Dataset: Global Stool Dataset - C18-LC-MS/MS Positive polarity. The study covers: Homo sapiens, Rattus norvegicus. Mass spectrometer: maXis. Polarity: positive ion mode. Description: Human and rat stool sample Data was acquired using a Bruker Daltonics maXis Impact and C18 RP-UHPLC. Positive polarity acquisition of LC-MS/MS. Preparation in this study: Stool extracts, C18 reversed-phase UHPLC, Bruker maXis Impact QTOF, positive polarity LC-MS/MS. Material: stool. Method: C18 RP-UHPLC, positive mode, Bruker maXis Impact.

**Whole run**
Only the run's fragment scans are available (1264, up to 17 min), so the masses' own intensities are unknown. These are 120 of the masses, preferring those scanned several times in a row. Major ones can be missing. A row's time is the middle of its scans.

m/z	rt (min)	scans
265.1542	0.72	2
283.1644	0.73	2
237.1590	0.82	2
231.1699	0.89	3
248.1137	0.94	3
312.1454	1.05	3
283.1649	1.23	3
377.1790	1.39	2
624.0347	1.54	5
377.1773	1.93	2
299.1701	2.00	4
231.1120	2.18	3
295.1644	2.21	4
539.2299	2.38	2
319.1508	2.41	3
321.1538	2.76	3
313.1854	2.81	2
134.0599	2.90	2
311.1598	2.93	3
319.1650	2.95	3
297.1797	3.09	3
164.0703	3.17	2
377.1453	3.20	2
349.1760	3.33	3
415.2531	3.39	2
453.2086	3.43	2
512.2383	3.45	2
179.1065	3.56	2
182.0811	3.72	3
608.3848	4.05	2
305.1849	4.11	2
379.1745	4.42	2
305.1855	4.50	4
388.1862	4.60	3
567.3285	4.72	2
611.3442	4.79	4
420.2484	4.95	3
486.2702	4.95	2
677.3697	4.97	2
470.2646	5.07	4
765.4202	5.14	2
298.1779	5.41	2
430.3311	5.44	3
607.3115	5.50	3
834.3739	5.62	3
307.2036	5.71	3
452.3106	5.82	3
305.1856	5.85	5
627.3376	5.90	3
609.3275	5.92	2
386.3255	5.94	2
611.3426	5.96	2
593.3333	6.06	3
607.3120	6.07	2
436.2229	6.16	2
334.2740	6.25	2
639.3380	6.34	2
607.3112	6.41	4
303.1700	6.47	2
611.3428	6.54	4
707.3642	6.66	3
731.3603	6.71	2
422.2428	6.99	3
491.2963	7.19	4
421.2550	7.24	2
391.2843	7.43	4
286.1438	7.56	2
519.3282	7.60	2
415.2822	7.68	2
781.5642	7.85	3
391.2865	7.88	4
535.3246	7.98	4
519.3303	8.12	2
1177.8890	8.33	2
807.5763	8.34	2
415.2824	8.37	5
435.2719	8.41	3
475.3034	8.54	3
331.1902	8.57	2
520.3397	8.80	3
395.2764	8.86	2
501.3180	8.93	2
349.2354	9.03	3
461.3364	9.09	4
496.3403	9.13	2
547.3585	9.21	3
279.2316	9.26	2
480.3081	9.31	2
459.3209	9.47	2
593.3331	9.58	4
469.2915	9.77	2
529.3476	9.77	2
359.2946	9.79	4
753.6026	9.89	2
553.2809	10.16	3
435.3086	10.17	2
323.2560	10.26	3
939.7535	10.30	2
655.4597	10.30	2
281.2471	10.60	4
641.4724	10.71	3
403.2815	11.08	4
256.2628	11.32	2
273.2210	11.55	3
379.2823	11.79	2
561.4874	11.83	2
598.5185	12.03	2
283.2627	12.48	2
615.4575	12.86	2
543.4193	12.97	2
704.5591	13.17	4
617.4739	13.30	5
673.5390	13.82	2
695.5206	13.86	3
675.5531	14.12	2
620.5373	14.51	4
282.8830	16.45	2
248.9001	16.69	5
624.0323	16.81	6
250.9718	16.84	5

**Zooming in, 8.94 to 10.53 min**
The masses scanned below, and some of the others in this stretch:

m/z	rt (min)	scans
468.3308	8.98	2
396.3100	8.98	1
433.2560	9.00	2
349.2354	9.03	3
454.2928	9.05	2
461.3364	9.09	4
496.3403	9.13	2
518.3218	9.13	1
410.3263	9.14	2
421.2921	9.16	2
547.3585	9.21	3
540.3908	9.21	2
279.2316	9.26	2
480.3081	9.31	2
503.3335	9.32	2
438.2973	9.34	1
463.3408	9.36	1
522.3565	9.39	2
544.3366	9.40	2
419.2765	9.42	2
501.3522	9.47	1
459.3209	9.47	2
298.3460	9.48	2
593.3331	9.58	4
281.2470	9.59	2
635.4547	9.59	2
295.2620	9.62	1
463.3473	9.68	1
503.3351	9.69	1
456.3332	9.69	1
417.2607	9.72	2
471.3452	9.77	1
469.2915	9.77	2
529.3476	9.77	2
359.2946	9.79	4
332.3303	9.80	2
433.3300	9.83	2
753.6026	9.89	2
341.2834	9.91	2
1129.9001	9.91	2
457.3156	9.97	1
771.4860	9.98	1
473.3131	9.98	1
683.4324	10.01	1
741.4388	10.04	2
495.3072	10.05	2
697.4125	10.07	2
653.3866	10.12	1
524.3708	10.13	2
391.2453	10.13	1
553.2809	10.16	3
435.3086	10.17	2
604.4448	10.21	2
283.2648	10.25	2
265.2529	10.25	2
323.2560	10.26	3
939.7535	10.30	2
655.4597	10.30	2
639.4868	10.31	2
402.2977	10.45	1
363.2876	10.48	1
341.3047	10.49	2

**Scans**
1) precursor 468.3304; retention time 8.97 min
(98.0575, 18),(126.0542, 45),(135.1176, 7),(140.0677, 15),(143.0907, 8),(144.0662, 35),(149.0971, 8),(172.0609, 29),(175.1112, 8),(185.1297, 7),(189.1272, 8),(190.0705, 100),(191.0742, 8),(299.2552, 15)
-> Tentative composition C26H46NO6+.
Peaks:
299.2552 C18H35O3+ loss of C8H11NO3
190.0705 C7H12NO5+
189.1272 C13H17O+
175.1112 C12H15O+
172.0609 C7H10NO4+
149.0971 C10H13O+
144.0662 C6H10NO3+
135.1176 C10H15+
126.0542 C6H8NO2+

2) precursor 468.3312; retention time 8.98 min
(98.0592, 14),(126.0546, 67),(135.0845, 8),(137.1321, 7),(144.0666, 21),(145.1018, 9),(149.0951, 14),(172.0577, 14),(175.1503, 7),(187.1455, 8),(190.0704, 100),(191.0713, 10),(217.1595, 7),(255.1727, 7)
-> Tentative composition C26H46NO6+.
Peaks:
255.1727 C18H23O+
217.1595 C15H21O+
190.0704 C7H12NO5+
149.0951 C10H13O+
145.1018 C11H13+
144.0666 C6H10NO3+
137.1321 C10H17+
126.0546 C6H8NO2+
98.0592 C5H8NO+

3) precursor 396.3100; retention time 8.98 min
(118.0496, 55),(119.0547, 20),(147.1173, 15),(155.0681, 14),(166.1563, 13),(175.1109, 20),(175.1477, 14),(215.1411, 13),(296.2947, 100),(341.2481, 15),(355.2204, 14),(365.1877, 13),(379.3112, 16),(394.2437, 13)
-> Tentative composition C23H42NO4+.

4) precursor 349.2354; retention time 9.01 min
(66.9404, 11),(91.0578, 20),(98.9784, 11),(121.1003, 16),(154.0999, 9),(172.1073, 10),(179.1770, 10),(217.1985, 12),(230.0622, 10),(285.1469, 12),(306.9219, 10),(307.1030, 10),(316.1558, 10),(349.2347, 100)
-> Tentative composition C21H33O4+. This scan alone may not settle the call.

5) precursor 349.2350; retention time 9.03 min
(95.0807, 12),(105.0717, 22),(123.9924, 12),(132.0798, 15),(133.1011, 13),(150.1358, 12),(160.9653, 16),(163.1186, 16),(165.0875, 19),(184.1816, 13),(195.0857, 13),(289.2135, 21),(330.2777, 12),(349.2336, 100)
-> Composition C21H33O4+; not identified further. This scan alone may not settle the call. Some main peaks are unassigned, so the spectrum may be mixed.

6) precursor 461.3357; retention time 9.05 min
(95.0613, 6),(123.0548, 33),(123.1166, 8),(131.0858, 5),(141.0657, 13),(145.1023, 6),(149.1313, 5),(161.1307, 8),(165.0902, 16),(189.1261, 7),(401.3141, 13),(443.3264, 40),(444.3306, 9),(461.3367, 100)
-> Tentative composition C27H45N2O4+. This scan alone may not settle the call.
Peaks:
461.3367 C27H45N2O4+ (precursor)
443.3264 C27H43N2O3+ loss of H2O
401.3141 C25H41N2O2+ loss of C2H4O2
189.1261 C13H17O+
165.0902 C10H13O2+
161.1307 C12H17+
149.1313 C11H17+
145.1023 C11H13+
141.0657 C6H9N2O2+
131.0858 C10H11+
123.1166 C9H15+
123.0548 C6H7N2O+
95.0613 C5H7N2+

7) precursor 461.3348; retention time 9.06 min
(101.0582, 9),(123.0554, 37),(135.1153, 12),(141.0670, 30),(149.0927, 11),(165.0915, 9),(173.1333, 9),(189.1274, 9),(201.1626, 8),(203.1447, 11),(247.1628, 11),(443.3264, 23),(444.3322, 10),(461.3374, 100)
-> Tentative composition C27H45N2O4+. This scan alone may not settle the call.
Peaks:
461.3374 C27H45N2O4+ (precursor)
443.3264 C27H43N2O3+ loss of H2O
247.1628 C11H23N2O4+
201.1626 C15H21+
189.1274 C13H17O+
173.1333 C13H17+
165.0915 C10H13O2+
149.0927 C5H13N2O3+
141.0670 C6H9N2O2+
135.1153 C10H15+
123.0554 C6H7N2O+
101.0582 C5H9O2+

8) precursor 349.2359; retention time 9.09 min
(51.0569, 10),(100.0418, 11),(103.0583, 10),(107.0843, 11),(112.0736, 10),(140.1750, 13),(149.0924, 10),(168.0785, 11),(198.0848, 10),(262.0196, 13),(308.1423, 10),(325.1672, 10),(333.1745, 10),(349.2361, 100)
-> Tentative composition C21H33O4+. This scan alone may not settle the call.

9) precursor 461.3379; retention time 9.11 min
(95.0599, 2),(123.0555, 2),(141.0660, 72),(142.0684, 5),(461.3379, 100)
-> Tentative composition C27H45N2O4+.
Peaks:
461.3379 C27H45N2O4+ (precursor)
141.0660 C6H9N2O2+

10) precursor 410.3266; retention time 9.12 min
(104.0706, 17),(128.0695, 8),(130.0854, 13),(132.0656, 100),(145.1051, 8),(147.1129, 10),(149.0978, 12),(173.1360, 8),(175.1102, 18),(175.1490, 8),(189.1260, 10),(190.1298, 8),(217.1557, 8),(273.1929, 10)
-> Tentative composition C24H44NO4+.
Peaks:
189.1260 C13H17O+
175.1490 C13H19+
175.1102 C12H15O+
132.0656 C5H10NO3+
130.0854 C6H12NO2+
128.0695 C6H10NO2+
104.0706 C4H10NO2+

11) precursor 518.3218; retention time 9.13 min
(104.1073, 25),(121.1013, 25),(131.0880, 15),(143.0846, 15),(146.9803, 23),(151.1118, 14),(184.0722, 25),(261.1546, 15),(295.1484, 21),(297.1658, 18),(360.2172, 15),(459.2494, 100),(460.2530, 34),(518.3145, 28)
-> Tentative composition C24H50NNaO7P+. Class: Glycerophospholipids.
Peaks:
459.2494 C21H41NaO7P+ loss of C3H9N
360.2172 C14H35NO7P+ loss of C10H15Na
151.1118 C10H15O+
146.9803 C2H5NaO4P+
143.0846 C11H11+
121.1013 C9H13+
104.1073 C5H14NO+

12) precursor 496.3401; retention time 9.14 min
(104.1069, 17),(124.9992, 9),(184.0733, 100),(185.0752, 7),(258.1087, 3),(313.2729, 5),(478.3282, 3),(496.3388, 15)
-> Fragments are those of a lysophosphatidylcholine. Mass fits LPC 16:0, C24H50NO7P, as [M+H]+. Branching and the place of the chain on the backbone are not determined.
Peaks:
496.3388 C24H51NO7P+ (precursor)
313.2729 C19H37O3+ loss of C5H14NO4P
184.0733 C5H15NO4P+
124.9992 C2H6O4P+
104.1069 C5H14NO+

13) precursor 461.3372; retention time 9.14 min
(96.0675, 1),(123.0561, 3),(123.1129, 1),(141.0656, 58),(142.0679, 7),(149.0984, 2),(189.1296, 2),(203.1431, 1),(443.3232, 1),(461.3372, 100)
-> Tentative composition C27H45N2O4+. This scan alone may not settle the call.
Peaks:
461.3372 C27H45N2O4+ (precursor)
141.0656 C6H9N2O2+
123.0561 C6H7N2O+

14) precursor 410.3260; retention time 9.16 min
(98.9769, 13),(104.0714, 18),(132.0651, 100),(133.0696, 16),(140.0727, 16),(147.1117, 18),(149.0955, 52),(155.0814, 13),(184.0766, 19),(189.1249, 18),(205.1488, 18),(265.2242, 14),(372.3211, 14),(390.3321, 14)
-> Tentative composition C24H44NO4+. Some main peaks are unassigned, so the spectrum may be mixed.

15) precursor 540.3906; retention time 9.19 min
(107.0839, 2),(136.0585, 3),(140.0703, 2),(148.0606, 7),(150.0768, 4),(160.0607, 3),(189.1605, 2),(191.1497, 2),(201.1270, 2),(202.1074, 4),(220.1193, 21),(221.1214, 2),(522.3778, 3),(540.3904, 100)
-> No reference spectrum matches. No confident formula. Losses from the precursor: H2O to 522.3778.

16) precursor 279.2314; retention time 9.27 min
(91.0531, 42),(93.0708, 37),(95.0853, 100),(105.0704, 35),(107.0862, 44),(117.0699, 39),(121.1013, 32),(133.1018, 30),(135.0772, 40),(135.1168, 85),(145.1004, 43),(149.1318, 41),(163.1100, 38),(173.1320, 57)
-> A weak lead: FA 18:3, C18H30O2, [M+H]+.
Peaks:
163.1100 C11H15O+ loss of C7H16O
149.1318 C11H17+ loss of C7H14O2
145.1004 C11H13+
135.1168 C10H15+ loss of C8H16O2
133.1018 C10H13+ loss of C8H18O2
121.1013 C9H13+ loss of C9H18O2
117.0699 C9H9+
107.0862 C8H11+ loss of C10H20O2
105.0704 C8H9+ loss of C10H22O2
95.0853 C7H11+ loss of C11H20O2
93.0708 C7H9+ loss of C11H22O2
91.0531 C7H7+ loss of C11H24O2

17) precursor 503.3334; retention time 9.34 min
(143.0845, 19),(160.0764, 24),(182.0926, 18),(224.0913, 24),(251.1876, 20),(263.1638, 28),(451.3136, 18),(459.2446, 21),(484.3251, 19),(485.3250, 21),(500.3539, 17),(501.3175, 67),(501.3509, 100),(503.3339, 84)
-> Tentative composition C28H48NaO6+. This scan alone may not settle the call.

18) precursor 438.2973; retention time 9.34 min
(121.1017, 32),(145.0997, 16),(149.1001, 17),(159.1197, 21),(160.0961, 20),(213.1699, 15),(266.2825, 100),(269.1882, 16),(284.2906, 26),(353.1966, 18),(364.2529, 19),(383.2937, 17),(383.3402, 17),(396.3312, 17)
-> Composition C21H45NO6P+; not identified further. This scan alone may not settle the call.

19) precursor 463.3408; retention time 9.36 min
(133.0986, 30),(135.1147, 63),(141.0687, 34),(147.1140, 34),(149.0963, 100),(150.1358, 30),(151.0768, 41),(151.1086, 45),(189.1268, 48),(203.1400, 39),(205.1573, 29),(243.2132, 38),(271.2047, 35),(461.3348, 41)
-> Composition C28H47O5+; not identified further. Some main peaks are unassigned, so the spectrum may be mixed.

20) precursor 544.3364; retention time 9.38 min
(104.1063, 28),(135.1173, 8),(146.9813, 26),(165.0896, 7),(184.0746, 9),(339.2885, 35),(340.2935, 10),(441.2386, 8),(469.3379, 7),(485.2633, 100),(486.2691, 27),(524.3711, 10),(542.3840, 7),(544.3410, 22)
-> Likely the lipid LPC 18:1 (C26H52NO7P, [M+Na]+). Another ion of the same compound would help confirm this.
Peaks:
544.3410 C26H52NNaO7P+ (precursor)
485.2633 C23H43NaO7P+ loss of C3H9N
469.3379 C25H51NaO4P+ loss of CHNO3
441.2386 C21H39NaO6P+ loss of C5H13NO
146.9813 C2H5NaO4P+
135.1173 C10H15+
104.1063 C5H14NO+

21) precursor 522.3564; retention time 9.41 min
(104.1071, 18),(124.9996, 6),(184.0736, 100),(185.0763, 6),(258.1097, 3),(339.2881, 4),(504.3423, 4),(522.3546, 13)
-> Appears at about the same time as scan 20, and the two masses fit one molecule, C26H52NO7P, as [M+Na]+ there and [M+H]+ here. Lipid: LPC 18:1 (C26H52NO7P, [M+H]+).
Peaks:
522.3546 C26H53NO7P+ (precursor)
124.9996 C2H6O4P+
104.1071 C5H14NO+

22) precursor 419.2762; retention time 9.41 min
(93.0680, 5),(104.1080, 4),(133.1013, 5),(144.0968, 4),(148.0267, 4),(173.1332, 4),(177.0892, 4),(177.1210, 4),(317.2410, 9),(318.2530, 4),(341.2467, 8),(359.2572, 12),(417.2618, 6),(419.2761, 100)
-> Tentative composition C25H39O5+. This scan alone may not settle the call.

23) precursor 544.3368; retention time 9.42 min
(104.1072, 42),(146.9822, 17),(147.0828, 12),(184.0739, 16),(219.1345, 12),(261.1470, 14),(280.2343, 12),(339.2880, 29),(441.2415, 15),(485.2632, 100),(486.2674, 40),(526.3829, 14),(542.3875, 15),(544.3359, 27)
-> Tentative composition C26H52NNaO7P+. Class: Glycerophospholipids.
Peaks:
544.3359 C26H52NNaO7P+ (precursor)
485.2632 C23H43NaO7P+ loss of C3H9N
219.1345 C12H20NaO2+
146.9822 C2H5NaO4P+
104.1072 C5H14NO+

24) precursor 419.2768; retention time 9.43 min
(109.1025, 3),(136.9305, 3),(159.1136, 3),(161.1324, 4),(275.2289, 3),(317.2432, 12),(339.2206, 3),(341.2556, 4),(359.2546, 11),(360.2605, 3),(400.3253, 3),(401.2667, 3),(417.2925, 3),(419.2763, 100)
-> Tentative composition C25H39O5+. This scan alone may not settle the call.

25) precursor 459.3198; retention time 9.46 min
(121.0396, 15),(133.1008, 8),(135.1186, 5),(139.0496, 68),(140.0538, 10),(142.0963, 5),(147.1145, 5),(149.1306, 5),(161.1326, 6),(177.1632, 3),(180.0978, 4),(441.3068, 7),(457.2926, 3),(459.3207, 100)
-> Tentative composition C27H43N2O4+. This scan alone may not settle the call.
Ranked candidates for C27H42N2O4 [M+H]+:
COCC12CCC(C)(O)CC1CCC1C3CCC(C(=O)Cn4cc(OC)cn4)C3(C)CCC12 (11%)
COCC1(O)CCC2(C)C(CCC3C2CCC2(C)C(C(=O)Cn4cc(OC)cn4)CCC32)C1 (7%)
something else (82%)
Peaks:
459.3207 C27H43N2O4+ (precursor)
441.3068 C27H41N2O3+ loss of H2O
177.1632 C13H21+
161.1326 C12H17+
139.0496 C6H7N2O2+
133.1008 C10H13+
121.0396 C6H5N2O+

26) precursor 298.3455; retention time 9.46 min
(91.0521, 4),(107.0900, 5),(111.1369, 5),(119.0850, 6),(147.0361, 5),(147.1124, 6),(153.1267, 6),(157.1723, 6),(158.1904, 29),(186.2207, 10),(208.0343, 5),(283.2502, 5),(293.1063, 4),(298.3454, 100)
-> Tentative composition C20H44N+.

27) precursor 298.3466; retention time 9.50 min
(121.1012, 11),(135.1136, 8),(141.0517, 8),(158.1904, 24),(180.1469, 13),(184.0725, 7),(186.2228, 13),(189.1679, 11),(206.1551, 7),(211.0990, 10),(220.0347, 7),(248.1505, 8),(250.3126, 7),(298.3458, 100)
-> Tentative composition C20H44N+.

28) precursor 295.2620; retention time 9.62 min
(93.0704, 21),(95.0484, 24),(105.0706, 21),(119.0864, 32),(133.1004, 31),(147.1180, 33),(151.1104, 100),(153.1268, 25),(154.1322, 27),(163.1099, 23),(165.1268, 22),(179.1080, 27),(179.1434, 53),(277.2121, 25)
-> Tentative composition C19H35O2+.
Peaks:
179.1434 C12H19O+ loss of C7H16O
165.1268 C11H17O+ loss of C8H18O
153.1268 C10H17O+ loss of C9H18O
151.1104 C10H15O+ loss of C9H20O
147.1180 C11H15+
133.1004 C10H13+
119.0864 C9H11+
105.0706 C8H9+
95.0484 C6H7O+
93.0704 C7H9+

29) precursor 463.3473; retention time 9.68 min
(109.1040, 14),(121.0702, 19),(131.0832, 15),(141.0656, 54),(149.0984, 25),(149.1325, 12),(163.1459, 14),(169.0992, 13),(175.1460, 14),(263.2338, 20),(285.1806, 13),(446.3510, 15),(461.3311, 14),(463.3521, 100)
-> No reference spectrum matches. No confident formula. Small ions: 149.1325 C11H17+.

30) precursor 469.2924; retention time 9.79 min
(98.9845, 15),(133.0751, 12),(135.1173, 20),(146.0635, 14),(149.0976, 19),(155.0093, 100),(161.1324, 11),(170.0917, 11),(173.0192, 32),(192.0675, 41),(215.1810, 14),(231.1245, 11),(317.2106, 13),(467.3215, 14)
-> A weak lead: LPG O-16:1, C22H45O8P, [M+H]+. This scan alone may not settle the call.
Peaks:
317.2106 C20H29O3+
215.1810 C16H23+
173.0192 C3H10O6P+
161.1324 C12H17+
155.0093 C3H8O5P+
135.1173 C10H15+
98.9845 H4O4P+

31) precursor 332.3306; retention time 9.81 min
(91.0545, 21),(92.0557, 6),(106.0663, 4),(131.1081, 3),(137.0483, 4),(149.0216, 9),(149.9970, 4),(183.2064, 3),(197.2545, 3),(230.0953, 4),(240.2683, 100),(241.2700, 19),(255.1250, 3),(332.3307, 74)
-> Tentatively Benzyl-dimethyl-tetradecylammonium, CCCCCCCCCCCCCC[N+](C)(C)Cc1ccccc1 or a related isomer (C23H42N, [M]+). Class: Benzene and substituted derivatives. This scan alone may not settle the call.
Peaks:
332.3307 C23H42N+ (precursor)
240.2683 C16H34N+ loss of C7H8
91.0545 C7H7+

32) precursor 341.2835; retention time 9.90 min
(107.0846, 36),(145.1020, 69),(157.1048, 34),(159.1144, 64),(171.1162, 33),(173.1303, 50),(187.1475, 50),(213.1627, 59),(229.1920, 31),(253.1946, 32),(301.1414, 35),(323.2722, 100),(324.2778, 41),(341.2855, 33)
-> C24H37O+; most likely C24H40O3 as [M+H-2H2O]+. No structure assigned.
Ranked candidates for C24H40O3 [M+H-2H2O]+:
CC(CCC=O)C1CCC2C3C(O)CC4CCCCC4(C)C3CC(O)C12C (14%)
CC(CCCO)C1CCC2=C3CCC4CC(O)CCC4(C)C3CC(O)C21C (10%)
C=CCC(C)C1CCC2C3C(O)CC4CC(O)CCC4(C)C3CC(O)C12C (in silico) (10%)
CC(=O)CC(C)C1CCC2C3C(O)CC4CC(O)CCC4(C)C3CCC12C (3%)
something else (63%)
Peaks:
341.2855 C24H37O+ (precursor)
323.2722 C24H35+ loss of H2O
253.1946 C19H25+ loss of C5H12O
213.1627 C16H21+ loss of C8H16O
187.1475 C14H19+ loss of C10H18O
171.1162 C13H15+ loss of C11H22O
145.1020 C11H13+ loss of C13H24O
107.0846 C8H11+

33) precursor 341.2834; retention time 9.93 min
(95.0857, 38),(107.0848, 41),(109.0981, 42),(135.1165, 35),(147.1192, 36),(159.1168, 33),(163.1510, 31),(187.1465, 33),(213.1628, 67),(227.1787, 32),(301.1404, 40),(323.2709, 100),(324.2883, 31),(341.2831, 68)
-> Composition C24H37O+; not identified further. Class: Steroids and steroid derivatives.
Peaks:
341.2831 C24H37O+ (precursor)
323.2709 C24H35+ loss of H2O
227.1787 C17H23+ loss of C7H14O
213.1628 C16H21+ loss of C8H16O
187.1465 C14H19+ loss of C10H18O
159.1168 C12H15+ loss of C12H22O
135.1165 C10H15+
107.0848 C8H11+
95.0857 C7H11+

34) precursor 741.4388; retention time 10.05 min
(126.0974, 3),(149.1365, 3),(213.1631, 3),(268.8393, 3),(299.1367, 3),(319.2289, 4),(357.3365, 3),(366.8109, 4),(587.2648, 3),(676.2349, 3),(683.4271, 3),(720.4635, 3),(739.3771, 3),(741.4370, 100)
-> Tentative composition C37H66NaO13+. Another ion of the same compound would help confirm this.

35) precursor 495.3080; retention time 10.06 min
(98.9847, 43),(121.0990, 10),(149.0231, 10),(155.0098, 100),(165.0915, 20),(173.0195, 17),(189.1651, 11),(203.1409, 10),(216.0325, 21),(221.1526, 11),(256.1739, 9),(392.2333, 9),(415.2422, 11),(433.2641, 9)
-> Tentative composition C24H48O8P+. This scan alone may not settle the call.
Peaks:
415.2422 C18H40O8P+ loss of C6H8
221.1526 C14H21O2+
203.1409 C14H19O+
189.1651 C14H21+
173.0195 C3H10O6P+
165.0915 C10H13O2+
155.0098 C3H8O5P+
149.0231 C8H5O3+
98.9847 H4O4P+

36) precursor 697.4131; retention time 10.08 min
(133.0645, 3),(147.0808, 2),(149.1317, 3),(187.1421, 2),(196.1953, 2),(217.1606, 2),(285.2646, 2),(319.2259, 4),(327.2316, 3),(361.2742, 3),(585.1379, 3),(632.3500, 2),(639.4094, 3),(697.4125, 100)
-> C35H62NaO12+; most likely C35H62O12 as [M+Na]+. No structure assigned. Another ion of the same compound would help confirm this.
Peaks:
697.4125 C35H62NaO12+ (precursor)
361.2742 C23H37O3+
149.1317 C11H17+
147.0808 C10H11O+
133.0645 C9H9O+

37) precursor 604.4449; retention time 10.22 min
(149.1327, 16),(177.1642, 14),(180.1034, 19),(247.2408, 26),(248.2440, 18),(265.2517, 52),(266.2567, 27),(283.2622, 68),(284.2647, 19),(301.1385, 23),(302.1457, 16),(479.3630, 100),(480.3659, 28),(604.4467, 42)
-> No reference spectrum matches. No confident formula. Small ions: 149.1327 C11H17+.

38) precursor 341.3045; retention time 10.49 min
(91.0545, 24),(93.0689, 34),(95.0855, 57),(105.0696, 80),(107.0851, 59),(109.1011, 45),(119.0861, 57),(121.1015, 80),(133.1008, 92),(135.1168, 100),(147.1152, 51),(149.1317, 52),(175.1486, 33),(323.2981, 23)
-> C21H41O3+; most likely C21H40O3 as [M+H]+. No structure assigned.
Peaks:
175.1486 C13H19+
149.1317 C11H17+
147.1152 C11H15+
135.1168 C10H15+
133.1008 C10H13+
121.1015 C9H13+
119.0861 C9H11+
109.1011 C8H13+
107.0851 C8H11+
105.0696 C8H9+
95.0855 C7H11+
93.0689 C7H9+
91.0545 C7H7+

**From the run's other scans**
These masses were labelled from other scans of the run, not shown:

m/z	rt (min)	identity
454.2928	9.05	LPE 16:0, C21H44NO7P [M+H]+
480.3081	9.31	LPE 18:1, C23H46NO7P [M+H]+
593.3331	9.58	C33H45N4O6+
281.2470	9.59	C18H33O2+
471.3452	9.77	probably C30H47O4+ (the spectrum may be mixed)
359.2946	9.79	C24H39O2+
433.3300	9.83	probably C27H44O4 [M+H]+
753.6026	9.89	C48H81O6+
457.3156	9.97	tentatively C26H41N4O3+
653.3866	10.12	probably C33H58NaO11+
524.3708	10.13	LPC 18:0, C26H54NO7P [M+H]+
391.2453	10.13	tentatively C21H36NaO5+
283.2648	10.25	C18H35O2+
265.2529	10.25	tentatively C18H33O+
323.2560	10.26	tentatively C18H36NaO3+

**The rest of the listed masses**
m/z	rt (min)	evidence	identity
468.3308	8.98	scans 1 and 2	tentatively C26H46NO6+
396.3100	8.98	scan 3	tentatively C23H42NO4+
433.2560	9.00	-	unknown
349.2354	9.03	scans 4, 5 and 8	tentatively C21H33O4+
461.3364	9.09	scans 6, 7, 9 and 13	tentatively C27H45N2O4+
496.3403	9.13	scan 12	LPC 16:0, C24H50NO7P [M+H]+
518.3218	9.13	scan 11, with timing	probably [M+Na]+ of the molecule that gives 496.3403 (LPC 16:0)
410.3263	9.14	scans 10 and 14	tentatively C24H44NO4+
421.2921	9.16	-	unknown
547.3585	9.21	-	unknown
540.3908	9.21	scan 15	unknown
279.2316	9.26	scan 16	tentatively FA 18:3, C18H30O2 [M+H]+
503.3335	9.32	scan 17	tentatively C28H48NaO6+
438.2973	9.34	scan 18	probably C21H45NO6P+
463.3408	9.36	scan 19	probably C28H47O5+ (the spectrum may be mixed)
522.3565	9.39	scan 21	LPC 18:1, C26H52NO7P [M+H]+
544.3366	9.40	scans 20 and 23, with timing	probably [M+Na]+ of the molecule that gives 522.3565 (LPC 18:1)
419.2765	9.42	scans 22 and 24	tentatively C25H39O5+
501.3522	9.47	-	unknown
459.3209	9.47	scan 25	tentatively C27H43N2O4+
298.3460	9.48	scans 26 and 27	tentatively C20H44N+
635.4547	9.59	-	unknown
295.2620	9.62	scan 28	tentatively C19H35O2+
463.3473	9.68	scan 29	unknown
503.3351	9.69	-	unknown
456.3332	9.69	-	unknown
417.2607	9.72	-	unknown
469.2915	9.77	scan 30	tentatively LPG O-16:1, C22H45O8P [M+H]+
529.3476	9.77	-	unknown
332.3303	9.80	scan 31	tentatively Benzyl-dimethyl-tetradecylammonium or an isomer, C23H42N [M]+, usually a lab contaminant
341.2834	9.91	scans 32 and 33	probably C24H40O3 [M+H-2H2O]+
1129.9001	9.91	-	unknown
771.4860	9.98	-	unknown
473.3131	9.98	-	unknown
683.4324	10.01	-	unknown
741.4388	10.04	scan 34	tentatively C37H66NaO13+
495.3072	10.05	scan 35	tentatively C24H48O8P+
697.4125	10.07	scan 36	probably C35H62O12 [M+Na]+
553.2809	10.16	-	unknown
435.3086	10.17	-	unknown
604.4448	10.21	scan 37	unknown
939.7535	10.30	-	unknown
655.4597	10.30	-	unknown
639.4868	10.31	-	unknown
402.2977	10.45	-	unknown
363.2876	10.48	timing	probably [M+Na]+ of the molecule that gives 341.3047 (C21H40O3)
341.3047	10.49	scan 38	probably C21H40O3 [M+H]+

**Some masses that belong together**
- At 9.13 min, 2 masses probably come from one molecule, LPC 16:0 (C24H50NO7P): 496.3403 [M+H]+ and 518.3218 [M+Na]+.
- At 9.39 min, 2 masses probably come from one molecule, LPC 18:1 (C26H52NO7P): 522.3565 [M+H]+ and 544.3366 [M+Na]+.
- At 10.49 min, 2 masses probably come from one molecule, C21H40O3: 341.3047 [M+H]+ and 363.2876 [M+Na]+.